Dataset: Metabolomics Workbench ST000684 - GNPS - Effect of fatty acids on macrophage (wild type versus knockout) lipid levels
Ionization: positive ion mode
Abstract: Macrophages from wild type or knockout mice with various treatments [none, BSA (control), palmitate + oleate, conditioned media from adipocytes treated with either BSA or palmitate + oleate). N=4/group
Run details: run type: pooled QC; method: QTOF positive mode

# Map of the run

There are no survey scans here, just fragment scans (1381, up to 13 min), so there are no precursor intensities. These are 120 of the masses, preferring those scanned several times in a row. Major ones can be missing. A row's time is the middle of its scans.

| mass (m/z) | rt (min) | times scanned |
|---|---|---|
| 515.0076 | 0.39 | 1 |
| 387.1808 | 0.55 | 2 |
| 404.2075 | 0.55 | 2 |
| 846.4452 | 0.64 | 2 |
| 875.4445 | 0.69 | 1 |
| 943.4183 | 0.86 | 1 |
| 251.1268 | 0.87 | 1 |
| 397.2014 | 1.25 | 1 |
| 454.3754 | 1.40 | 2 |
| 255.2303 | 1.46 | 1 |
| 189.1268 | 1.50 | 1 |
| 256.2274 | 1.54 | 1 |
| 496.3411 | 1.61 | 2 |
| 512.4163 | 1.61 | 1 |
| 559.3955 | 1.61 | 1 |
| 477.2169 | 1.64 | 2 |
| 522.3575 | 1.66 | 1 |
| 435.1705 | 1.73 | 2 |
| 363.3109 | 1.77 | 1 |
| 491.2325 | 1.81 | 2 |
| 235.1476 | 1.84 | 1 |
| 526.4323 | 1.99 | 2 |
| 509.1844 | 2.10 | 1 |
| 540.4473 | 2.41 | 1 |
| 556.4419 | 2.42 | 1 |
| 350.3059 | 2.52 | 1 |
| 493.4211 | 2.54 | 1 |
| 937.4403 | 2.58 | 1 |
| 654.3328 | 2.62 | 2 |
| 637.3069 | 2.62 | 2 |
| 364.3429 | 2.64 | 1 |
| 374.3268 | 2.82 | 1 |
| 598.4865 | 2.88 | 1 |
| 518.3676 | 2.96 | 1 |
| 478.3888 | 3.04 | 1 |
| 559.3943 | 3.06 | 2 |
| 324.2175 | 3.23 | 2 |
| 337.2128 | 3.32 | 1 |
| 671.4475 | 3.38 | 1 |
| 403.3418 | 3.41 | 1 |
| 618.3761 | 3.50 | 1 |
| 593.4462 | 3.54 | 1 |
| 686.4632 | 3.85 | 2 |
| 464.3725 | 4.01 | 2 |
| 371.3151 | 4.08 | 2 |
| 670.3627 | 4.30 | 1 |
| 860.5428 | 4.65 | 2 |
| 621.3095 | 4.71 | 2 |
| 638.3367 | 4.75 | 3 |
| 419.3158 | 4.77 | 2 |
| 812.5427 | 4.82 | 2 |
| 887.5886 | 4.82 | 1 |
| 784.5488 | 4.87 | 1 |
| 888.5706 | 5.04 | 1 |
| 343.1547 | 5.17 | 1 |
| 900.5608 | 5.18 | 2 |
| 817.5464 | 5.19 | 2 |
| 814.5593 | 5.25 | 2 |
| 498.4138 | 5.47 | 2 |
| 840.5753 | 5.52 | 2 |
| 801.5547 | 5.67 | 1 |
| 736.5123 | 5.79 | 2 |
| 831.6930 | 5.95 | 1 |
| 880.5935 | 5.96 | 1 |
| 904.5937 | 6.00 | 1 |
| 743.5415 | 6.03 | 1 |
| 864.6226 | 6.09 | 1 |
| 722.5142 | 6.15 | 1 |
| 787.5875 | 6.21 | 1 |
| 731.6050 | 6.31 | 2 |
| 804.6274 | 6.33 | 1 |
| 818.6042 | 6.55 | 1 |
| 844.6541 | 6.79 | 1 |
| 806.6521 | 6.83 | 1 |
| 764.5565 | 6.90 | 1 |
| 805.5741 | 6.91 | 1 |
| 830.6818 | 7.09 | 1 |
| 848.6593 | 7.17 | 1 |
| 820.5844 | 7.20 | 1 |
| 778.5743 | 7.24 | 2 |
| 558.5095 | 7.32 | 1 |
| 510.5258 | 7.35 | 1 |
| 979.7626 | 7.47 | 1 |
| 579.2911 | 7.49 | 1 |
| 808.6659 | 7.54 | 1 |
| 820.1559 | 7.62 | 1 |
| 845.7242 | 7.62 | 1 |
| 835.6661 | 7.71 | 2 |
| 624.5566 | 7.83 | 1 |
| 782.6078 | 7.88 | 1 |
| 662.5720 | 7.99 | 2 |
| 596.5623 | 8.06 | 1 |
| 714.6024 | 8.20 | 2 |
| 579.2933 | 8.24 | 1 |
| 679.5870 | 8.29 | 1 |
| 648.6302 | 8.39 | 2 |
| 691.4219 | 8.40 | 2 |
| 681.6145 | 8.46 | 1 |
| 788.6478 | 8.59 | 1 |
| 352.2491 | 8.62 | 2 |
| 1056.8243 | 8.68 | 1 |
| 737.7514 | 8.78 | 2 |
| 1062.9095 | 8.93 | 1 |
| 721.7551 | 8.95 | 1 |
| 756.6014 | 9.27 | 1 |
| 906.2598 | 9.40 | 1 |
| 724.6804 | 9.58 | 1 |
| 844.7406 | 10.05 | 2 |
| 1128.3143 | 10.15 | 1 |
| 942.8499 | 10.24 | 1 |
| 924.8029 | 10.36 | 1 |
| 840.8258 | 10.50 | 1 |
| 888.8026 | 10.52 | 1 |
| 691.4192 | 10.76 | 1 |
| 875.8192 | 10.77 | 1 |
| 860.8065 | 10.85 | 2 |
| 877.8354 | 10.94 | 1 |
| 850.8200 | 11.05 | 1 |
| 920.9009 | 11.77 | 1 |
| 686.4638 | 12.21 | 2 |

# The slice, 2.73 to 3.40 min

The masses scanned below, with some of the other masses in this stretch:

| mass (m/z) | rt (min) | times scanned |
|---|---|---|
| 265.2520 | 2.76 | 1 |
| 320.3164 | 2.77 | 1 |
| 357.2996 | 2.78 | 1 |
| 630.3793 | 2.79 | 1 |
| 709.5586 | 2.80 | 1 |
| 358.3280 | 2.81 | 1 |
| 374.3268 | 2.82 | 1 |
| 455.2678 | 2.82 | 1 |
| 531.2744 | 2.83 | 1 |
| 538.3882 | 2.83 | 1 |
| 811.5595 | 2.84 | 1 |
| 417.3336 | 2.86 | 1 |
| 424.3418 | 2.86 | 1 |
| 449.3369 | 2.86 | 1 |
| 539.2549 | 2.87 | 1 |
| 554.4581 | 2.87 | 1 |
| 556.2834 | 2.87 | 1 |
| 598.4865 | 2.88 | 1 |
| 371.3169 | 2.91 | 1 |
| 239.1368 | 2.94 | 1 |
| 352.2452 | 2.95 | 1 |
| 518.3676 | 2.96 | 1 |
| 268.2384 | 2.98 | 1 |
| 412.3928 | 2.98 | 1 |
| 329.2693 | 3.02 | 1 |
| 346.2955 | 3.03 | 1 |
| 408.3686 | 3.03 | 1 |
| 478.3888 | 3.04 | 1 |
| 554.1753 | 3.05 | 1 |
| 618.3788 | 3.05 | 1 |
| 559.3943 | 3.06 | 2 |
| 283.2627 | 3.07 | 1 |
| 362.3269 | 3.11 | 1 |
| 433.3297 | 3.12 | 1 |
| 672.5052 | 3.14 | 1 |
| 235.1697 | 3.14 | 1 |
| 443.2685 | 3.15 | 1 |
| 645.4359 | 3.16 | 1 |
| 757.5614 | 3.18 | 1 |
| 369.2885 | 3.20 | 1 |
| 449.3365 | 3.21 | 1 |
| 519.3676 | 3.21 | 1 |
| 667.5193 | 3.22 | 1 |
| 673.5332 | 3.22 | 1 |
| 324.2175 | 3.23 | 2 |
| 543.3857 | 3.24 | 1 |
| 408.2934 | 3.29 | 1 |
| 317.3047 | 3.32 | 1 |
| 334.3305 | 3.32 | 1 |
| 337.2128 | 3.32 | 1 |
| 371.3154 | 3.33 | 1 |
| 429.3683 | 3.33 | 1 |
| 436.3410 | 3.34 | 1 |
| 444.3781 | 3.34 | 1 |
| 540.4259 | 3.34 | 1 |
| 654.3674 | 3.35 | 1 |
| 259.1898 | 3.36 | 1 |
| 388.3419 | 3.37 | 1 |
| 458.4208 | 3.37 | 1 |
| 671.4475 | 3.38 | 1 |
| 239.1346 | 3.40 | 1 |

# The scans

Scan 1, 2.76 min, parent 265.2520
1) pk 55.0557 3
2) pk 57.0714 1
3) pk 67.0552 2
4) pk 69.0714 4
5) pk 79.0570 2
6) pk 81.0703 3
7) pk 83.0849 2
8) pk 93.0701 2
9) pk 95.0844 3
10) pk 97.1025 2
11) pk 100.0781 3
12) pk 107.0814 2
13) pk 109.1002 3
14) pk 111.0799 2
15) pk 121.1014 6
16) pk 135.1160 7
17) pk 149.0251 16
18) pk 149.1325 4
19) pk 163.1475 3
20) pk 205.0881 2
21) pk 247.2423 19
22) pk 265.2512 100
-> Composition C18H33O+; not identified further. Possibly formed in the source. (p = 0.98).
Peaks: 265.2512 precursor | 247.2423 C18H31+ (loss of H2O) | 163.1475 C12H19+ | 149.1325 C11H17+ | 135.1160 C10H15+ | 121.1014 C9H13+ | 111.0799 C7H11O+ | 109.1002 C8H13+ | 93.0701 C7H9+ | 83.0849 C6H11+ | 81.0703 C6H9+ | 67.0552 C5H7+

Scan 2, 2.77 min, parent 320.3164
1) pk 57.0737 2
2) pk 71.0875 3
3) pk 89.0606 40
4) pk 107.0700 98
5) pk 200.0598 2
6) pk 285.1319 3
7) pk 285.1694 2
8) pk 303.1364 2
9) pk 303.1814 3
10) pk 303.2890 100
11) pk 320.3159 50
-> [M+NH4]+ of C18H38O3; a weak lead is 2-(2-tetradecoxyethoxy)ethanol, CCCCCCCCCCCCCCOCCOCCO or something close to it. (p = 0.62).
Peaks: 320.3159 precursor | 303.2890 C18H39O3+ (loss of NH3) | 107.0700 C4H11O3+

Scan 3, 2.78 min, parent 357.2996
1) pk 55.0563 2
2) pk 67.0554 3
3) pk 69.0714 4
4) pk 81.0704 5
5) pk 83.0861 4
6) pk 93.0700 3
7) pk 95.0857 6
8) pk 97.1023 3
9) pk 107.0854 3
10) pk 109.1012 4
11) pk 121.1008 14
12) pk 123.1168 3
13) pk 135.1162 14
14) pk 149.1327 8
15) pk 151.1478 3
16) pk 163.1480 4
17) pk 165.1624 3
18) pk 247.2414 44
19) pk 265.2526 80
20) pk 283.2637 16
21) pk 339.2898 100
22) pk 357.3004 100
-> MG 18:1, C21H40O4, [M+H]+ (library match). Compound class: monoacylglycerol.
Peaks: 357.3004 precursor | 339.2898 C21H39O3+ (loss of H2O) | 283.2637 C18H35O2+ (loss of C3H6O2) | 265.2526 C18H33O+ (loss of C3H8O3) | 247.2414 C18H31+ | 163.1480 C12H19+ | 151.1478 C11H19+ | 149.1327 C11H17+ | 135.1162 C10H15+ | 123.1168 C9H15+ | 121.1008 C9H13+ | 109.1012 C8H13+ | 107.0854 C8H11+ | 95.0857 C7H11+ | 93.0700 C7H9+ | 83.0861 C6H11+ | 81.0704 C6H9+

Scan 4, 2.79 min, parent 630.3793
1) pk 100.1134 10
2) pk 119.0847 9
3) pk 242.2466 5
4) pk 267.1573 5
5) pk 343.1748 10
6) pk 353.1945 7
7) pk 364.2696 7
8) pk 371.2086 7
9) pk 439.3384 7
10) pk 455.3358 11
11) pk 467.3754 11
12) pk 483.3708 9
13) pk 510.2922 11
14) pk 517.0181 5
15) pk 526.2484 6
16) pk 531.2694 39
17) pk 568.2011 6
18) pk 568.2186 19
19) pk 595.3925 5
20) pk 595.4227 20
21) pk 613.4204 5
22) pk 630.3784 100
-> Best ion formula, uncertain: C30H58NNaO9P+. This ion alone may not settle the call. (p = 0.53).
Peaks: 630.3784 precursor | 531.2694 C24H45NaO9P+ (loss of C6H13N) | 483.3708 C28H51O6+ | 467.3754 C28H51O5+ | 439.3384 C24H48NaO5+ | 364.2696 C18H38NO6+ | 242.2466 C15H32NO+ | 119.0847 C9H11+

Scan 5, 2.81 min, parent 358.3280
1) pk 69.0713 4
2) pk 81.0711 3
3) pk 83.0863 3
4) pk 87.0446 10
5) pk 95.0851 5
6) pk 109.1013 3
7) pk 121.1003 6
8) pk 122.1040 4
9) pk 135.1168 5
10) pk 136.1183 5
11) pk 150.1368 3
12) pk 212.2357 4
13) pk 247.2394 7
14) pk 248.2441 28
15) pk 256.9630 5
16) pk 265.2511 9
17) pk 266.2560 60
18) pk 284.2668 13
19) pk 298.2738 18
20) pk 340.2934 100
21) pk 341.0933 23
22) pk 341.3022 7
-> Fragments with one fitting formula: 135.1168 C10H15+, 121.1003 C9H13+, 95.0851 C7H11+, 87.0446 C4H7O2+.

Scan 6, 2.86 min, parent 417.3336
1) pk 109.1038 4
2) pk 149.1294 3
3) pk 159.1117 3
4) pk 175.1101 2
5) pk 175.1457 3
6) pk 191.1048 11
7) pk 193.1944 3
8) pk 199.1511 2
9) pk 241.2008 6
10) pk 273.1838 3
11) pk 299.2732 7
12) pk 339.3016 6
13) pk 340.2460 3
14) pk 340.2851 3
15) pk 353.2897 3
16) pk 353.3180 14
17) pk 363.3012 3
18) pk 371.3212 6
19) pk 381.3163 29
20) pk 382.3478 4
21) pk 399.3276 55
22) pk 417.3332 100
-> Composition C27H45O3+; not identified further. (p = 0.94). Likely class: Steroids and steroid derivatives. A better scan would help confirm this.
Ranked candidates for C27H44O3 [M+H]+: Secalciferol, C=C1CCC(O)CC1=CC=C1CCCC2(C)C1CCC2C(C)CCC(O)C(C)(C)O: 0.24 | epoxy-7alpha-hydroxycholesterol, CC(CCC1OC1(C)C)C1CCC2C3C(O)C=C4CC(O)CCC4(C)C3CCC12C: 0.20 | CC(CCCC(C)(C)O)C1CCC2C3=CC=C4CC(O)CC(O)C4(C)C3CCC21C: 0.11 | 7-keto-25-hydroxycholesterol, CC(CCCC(C)(C)O)C1CCC2C3C(=O)C=C4CC(O)CCC4(C)C3CCC12C: 0.05 | something else: 0.40
Peaks: 417.3332 precursor | 399.3276 C27H43O2+ (loss of H2O) | 381.3163 C27H41O+ (loss of 2 H2O) | 353.3180 C26H41+ (loss of CH2O2 + H2O) | 299.2732 C22H35+ | 273.1838 C18H25O2+ | 193.1944 C14H25+

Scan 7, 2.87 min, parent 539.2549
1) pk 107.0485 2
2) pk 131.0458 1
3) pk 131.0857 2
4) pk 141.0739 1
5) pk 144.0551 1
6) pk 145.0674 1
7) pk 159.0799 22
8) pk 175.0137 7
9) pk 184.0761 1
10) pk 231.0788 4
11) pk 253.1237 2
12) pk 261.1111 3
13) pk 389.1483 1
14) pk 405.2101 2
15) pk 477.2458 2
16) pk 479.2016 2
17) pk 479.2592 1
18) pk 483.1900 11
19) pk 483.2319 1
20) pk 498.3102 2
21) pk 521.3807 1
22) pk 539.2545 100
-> Mass differences fit C4H8 to 483.1900. Fragments with one fitting formula: 131.0857 C10H11+.

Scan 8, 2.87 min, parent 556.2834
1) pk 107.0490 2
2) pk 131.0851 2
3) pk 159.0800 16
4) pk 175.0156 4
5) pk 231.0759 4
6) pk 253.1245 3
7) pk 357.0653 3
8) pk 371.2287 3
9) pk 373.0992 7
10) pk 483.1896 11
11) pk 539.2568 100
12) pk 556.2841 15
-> Mass differences fit NH3 to 539.2568. Formula candidates: C24H43N3NaO10+ 0.68; C30H42N3O5S+ 0.21; C30H39FN3O6+ 0.11. The first would be C24H43N3O10 as [M+Na]+. Assuming C24H43N3NaO10+: peaks explained: 539.2568 C24H40N2NaO10+, 231.0759 C12H11N2O3+, 159.0800 C11H11O+.

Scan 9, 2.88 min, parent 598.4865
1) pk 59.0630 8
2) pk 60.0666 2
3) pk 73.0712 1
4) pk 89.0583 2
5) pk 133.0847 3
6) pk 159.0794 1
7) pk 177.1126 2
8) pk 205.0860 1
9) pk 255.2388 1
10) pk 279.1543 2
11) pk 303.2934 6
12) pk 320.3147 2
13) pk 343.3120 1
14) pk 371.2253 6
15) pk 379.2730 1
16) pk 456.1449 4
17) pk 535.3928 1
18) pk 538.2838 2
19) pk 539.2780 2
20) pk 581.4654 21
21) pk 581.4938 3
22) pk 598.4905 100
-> Best ion formula, uncertain: C31H68NO9+. A better scan would help confirm this. (p = 0.86).
Peaks: 598.4905 precursor | 581.4654 C31H65O9+ (loss of NH3) | 371.2253 C16H35O9+ | 303.2934 C21H37N+• | 205.0860 C12H13O3+

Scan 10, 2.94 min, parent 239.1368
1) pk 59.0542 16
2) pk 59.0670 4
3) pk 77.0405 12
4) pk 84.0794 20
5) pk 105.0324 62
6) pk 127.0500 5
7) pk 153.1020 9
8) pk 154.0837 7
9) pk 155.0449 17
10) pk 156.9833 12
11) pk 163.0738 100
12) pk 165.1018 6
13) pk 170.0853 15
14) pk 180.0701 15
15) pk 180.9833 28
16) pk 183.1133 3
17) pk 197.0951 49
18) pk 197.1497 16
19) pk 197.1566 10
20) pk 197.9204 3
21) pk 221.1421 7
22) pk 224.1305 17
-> Fragments with one fitting formula: 155.0449 C6H7N2O3+.

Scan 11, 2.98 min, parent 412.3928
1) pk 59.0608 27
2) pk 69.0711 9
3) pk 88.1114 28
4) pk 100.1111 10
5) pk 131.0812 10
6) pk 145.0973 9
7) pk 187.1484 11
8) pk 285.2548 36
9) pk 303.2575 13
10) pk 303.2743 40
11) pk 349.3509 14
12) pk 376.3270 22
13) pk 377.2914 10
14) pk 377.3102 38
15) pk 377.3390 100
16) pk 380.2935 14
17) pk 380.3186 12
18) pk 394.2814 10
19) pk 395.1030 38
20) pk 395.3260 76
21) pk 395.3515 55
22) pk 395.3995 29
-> Fragments with one fitting formula: 131.0812 C5H11N2O2+, 100.1111 C6H14N+, 88.1114 C5H14N+, 59.0608 C2H7N2+.

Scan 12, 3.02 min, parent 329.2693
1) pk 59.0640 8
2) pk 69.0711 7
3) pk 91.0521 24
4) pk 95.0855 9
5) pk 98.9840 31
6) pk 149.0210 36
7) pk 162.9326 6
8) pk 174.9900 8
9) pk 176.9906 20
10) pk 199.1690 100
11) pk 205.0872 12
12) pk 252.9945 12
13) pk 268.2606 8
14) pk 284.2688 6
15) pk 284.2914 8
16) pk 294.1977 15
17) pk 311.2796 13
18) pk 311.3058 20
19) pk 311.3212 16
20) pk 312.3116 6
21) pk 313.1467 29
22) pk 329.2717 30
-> Composition C19H37O4+; not identified further. This ion alone may not settle the call.

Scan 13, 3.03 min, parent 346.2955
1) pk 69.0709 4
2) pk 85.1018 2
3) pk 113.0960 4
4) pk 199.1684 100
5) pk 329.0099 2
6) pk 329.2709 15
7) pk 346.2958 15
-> Ion C19H40NO4+, likely [M+NH4]+ of C19H36O4; structure open. (p = 0.98).
Ranked candidates for C19H36O4 [M+NH4]+: (3-heptanoyloxy-2,2-dimethylpropyl) heptanoate, CCCCCCC(=O)OCC(C)(C)COC(=O)CCCCCC: 0.28 | 4-heptanoyloxypentan-2-yl heptanoate, CCCCCCC(=O)OC(C)CC(C)OC(=O)CCCCCC: 0.06 | 5-heptanoyloxypentyl heptanoate, CCCCCCC(=O)OCCCCCOC(=O)CCCCCC: 0.04 | something else: 0.62
Peaks: 346.2958 precursor | 199.1684 C12H23O2+ | 113.0960 C7H13O+

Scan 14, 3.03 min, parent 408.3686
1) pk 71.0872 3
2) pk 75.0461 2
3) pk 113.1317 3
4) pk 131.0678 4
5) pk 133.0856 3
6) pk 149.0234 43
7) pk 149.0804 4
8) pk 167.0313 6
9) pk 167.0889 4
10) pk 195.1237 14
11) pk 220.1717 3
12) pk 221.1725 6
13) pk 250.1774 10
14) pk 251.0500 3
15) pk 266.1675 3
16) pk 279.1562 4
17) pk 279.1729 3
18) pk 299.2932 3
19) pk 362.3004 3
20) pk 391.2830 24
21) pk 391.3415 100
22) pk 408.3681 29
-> Best ion formula, uncertain: C22H50NO5+. (p = 0.66).
Ranked candidates for C22H46O5 [M+NH4]+: 2-[2-[2-(2-tetradecoxyethoxy)ethoxy]ethoxy]ethanol, CCCCCCCCCCCCCCOCCOCCOCCOCCO: 0.21 | CC(C)CCCC(C)CCCC(C)CCCOCC(O)COCC(O)CO: 0.14 | 3-(3-hexadecoxy-2-hydroxypropoxy)propane-1,2-diol, CCCCCCCCCCCCCCCCOCC(O)COCC(O)CO: 0.03 | something else: 0.62
Peaks: 408.3681 precursor | 391.3415 C22H47O5+ (loss of NH3) | 195.1237 C8H19O5+

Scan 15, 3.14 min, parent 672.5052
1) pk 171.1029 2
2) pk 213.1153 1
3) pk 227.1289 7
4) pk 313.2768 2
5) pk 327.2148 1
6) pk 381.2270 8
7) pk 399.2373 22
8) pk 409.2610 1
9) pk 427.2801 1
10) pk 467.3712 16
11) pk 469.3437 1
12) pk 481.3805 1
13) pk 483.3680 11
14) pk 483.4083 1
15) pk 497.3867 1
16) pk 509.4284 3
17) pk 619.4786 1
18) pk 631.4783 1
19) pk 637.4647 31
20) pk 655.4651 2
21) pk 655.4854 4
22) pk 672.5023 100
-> Best ion formula, uncertain: C37H70NO9+.
Peaks: 672.5023 precursor | 637.4647 C37H65O8+ (loss of H2O + NH3) | 631.4783 C35H67O9+ (loss of C2H3N) | 483.3680 C28H51O6+ | 467.3712 C28H51O5+ | 399.2373 C21H35O7+ | 227.1289 C12H19O4+

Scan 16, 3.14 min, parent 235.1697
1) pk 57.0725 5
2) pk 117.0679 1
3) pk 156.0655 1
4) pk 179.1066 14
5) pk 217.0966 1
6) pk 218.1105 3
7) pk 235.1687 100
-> Likely 3,5-Ditert-butyl-4-hydroxybenzaldehyde, CC(C)(C)c1cc(C=O)cc(C(C)(C)C)c1O (C15H22O2, [M+H]+). (p = 0.74).
Ranked candidates for C15H22O2 [M+H]+: 3,5-Ditert-butyl-4-hydroxybenzaldehyde, CC(C)(C)c1cc(C=O)cc(C(C)(C)C)c1O: 0.74 | 3,5-Di-tert-butylsalicylaldehyde, CC(C)(C)c1cc(C=O)c(O)c(C(C)(C)C)c1: 0.18 | something else: 0.08
Peaks: 235.1687 precursor | 179.1066 C11H15O2+ (piece *c1cc(C=O)cc(C(C)(C)C)c1O)

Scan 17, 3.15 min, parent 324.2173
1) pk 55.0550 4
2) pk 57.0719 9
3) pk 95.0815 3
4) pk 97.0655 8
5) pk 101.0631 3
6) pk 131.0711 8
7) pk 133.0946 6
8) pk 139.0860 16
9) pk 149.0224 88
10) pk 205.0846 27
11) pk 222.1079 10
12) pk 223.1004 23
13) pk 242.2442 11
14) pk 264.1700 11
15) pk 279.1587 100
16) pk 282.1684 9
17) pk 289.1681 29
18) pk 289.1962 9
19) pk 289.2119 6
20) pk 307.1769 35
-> Composition C18H30NO4+; not identified further. (p = 0.91).
Peaks: 282.1684 C15H24NO4+ (loss of C3H6) | 279.1587 C16H23O4+ (loss of C2H7N) | 149.0224 C8H5O3+ | 131.0711 C6H11O3+ | 97.0655 C6H9O+

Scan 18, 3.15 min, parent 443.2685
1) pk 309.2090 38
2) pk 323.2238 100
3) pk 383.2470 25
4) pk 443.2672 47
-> Mass differences fit C2H4O2 to 383.2470. Formula candidates: C29H35N2O2+ 0.14.

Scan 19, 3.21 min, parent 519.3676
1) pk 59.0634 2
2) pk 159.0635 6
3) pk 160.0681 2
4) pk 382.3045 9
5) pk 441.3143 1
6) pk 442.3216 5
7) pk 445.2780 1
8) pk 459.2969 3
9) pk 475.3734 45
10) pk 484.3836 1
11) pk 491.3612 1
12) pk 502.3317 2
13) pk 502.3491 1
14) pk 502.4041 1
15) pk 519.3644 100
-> Best ion formula, uncertain: C29H52NaO6+. This ion alone may not settle the call. (p = 0.67).
Peaks: 519.3644 precursor | 475.3734 C28H52NaO4+ (loss of CO2) | 159.0635 C5H12NaO4+

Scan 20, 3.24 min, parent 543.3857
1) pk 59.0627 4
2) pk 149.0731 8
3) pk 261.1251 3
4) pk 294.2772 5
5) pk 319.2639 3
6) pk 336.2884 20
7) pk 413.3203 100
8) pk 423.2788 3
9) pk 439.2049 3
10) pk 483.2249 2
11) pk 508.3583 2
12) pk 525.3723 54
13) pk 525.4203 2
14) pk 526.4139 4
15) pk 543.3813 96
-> Ion C29H55N2O5S+, likely [M+H]+ of C29H54N2O5S; structure open. (p = 0.95). Likely class: Fatty Acyls.
Ranked candidates for C29H54N2O5S [M+H]+: CCCCCCCCC=CCCCCCCCC(=O)SCCNC(=O)CCNC(=O)C(O)C(C)(C)CO (in silico): 0.17 | something else: 0.83
Peaks: 543.3813 precursor | 525.3723 C29H53N2O4S+ (loss of H2O) | 413.3203 C23H45N2O2S+ | 336.2884 C21H38NO2+ | 294.2772 C19H36NO+

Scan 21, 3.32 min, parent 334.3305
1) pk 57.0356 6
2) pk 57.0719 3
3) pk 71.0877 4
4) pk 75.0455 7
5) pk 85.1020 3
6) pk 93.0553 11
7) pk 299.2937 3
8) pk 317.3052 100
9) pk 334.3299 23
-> Tentatively the lipid MG O-16:0 (C19H40O3, [M+NH4]+). (p = 0.68).
Peaks: 334.3299 precursor | 317.3052 C19H41O3+ (loss of NH3) | 93.0553 C3H9O3+

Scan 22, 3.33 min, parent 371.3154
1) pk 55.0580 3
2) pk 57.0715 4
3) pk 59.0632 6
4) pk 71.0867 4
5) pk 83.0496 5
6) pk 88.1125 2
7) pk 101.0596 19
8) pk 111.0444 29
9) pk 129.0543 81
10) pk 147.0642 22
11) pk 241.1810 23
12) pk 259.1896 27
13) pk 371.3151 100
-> Composition C22H43O4+; not identified further. (p = 1.00).
Peaks: 371.3151 precursor | 259.1896 C14H27O4+ | 241.1810 C14H25O3+ | 147.0642 C6H11O4+ | 129.0543 C6H9O3+ | 111.0444 C6H7O2+ | 101.0596 C5H9O2+ | 83.0496 C5H7O+

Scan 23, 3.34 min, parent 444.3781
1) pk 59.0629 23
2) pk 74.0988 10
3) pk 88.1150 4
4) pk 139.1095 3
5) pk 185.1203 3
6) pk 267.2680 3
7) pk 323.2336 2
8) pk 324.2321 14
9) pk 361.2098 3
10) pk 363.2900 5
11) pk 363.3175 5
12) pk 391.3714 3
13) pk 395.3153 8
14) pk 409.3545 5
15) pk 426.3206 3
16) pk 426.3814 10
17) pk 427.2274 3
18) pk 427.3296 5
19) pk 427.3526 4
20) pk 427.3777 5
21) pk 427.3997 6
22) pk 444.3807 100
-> Mass differences fit NH3 to 427.3526.

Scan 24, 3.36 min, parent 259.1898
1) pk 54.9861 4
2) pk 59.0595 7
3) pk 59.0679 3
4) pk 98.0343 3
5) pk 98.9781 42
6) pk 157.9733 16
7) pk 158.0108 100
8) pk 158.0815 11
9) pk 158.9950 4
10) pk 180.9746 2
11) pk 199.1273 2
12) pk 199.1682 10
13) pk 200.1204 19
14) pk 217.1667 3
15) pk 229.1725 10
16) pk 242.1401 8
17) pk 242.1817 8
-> Fragments with one fitting formula: 59.0595 C2H7N2+.

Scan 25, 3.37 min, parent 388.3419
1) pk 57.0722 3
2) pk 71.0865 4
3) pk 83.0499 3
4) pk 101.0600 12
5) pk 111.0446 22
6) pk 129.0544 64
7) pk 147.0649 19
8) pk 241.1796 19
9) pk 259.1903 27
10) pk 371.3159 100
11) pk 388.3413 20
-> Composition C22H46NO4+; not identified further. (p = 1.00). Likely class: Fatty Acyls.
Peaks: 388.3413 precursor | 371.3159 C22H43O4+ (loss of NH3) | 259.1903 C14H27O4+ | 147.0649 C6H11O4+ | 129.0544 C6H9O3+ | 111.0446 C6H7O2+ | 101.0600 C5H9O2+

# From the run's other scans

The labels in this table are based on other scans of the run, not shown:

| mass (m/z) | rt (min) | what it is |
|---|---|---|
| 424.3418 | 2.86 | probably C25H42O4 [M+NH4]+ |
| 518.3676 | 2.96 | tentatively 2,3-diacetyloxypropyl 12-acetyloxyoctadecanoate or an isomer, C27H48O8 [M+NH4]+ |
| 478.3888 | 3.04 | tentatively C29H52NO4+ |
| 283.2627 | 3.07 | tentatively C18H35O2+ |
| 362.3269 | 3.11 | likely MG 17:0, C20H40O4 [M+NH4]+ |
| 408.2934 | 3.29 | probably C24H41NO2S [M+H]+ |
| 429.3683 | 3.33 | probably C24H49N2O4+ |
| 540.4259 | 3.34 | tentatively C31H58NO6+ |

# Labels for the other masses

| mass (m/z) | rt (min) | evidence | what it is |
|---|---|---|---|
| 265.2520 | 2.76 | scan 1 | C18H33O+ |
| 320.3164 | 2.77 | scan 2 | tentatively 2-(2-tetradecoxyethoxy)ethanol or an isomer, C18H38O3 [M+NH4]+, usually a lab contaminant |
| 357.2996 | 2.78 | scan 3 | putatively MG 18:1, C21H40O4 [M+H]+ |
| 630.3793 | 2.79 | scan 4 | tentatively C30H58NNaO9P+ |
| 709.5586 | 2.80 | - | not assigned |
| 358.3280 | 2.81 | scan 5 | not assigned |
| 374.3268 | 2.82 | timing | probably [M+NH4]+ of the molecule that gives 357.2996 (putatively MG 18:1) |
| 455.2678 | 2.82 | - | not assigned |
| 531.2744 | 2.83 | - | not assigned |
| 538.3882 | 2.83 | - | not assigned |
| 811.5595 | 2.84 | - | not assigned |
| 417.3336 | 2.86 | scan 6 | probably C27H45O3+ |
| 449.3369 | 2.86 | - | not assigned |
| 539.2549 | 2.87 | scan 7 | not assigned |
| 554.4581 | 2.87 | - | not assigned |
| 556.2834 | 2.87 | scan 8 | not assigned |
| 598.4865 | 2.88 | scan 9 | tentatively C31H68NO9+ |
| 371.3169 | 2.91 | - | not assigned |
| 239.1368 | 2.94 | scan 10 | not assigned |
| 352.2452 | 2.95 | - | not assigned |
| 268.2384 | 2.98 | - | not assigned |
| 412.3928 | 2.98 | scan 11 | not assigned |
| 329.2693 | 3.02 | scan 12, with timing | probably [M+H]+ of the molecule that gives 346.2955 (C19H36O4) |
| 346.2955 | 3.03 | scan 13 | probably C19H36O4 [M+NH4]+ |
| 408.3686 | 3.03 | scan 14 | tentatively C22H50NO5+ |
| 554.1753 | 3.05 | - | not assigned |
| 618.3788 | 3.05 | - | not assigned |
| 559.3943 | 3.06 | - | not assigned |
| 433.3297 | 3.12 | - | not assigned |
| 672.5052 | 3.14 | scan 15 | tentatively C37H70NO9+ |
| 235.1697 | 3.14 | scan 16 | likely 3,5-Ditert-butyl-4-hydroxybenzaldehyde, C15H22O2 [M+H]+, usually a lab contaminant |
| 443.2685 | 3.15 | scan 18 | not assigned |
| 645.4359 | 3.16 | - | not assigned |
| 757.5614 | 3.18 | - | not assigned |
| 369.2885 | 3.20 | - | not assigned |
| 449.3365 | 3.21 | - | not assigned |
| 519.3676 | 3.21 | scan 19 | tentatively C29H52NaO6+ |
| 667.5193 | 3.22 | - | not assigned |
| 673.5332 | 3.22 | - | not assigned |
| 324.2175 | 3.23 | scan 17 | C18H30NO4+ |
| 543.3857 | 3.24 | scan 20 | probably C29H54N2O5S [M+H]+ |
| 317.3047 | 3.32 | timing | probably [M+H]+ of the molecule that gives 334.3305 (tentatively MG O-16:0) |
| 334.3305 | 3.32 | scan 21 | tentatively MG O-16:0, C19H40O3 [M+NH4]+ |
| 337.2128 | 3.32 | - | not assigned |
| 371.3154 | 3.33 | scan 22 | C22H43O4+ |
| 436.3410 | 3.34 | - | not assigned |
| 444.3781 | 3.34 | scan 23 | not assigned |
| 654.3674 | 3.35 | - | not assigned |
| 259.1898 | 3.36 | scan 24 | not assigned |
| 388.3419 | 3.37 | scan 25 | C22H46NO4+ |
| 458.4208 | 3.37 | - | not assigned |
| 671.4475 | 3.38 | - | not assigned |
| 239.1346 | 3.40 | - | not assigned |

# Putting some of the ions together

- At 2.78 min, 2 masses probably come from one molecule, putatively MG 18:1 (C21H40O4): 357.2996 [M+H]+ and 374.3268 [M+NH4]+.
- At 3.03 min, 2 masses probably come from one molecule, C19H36O4: 346.2955 [M+NH4]+ and 329.2693 [M+H]+.
- At 3.32 min, 2 masses probably come from one molecule, tentatively MG O-16:0 (C19H40O3): 334.3305 [M+NH4]+ and 317.3047 [M+H]+.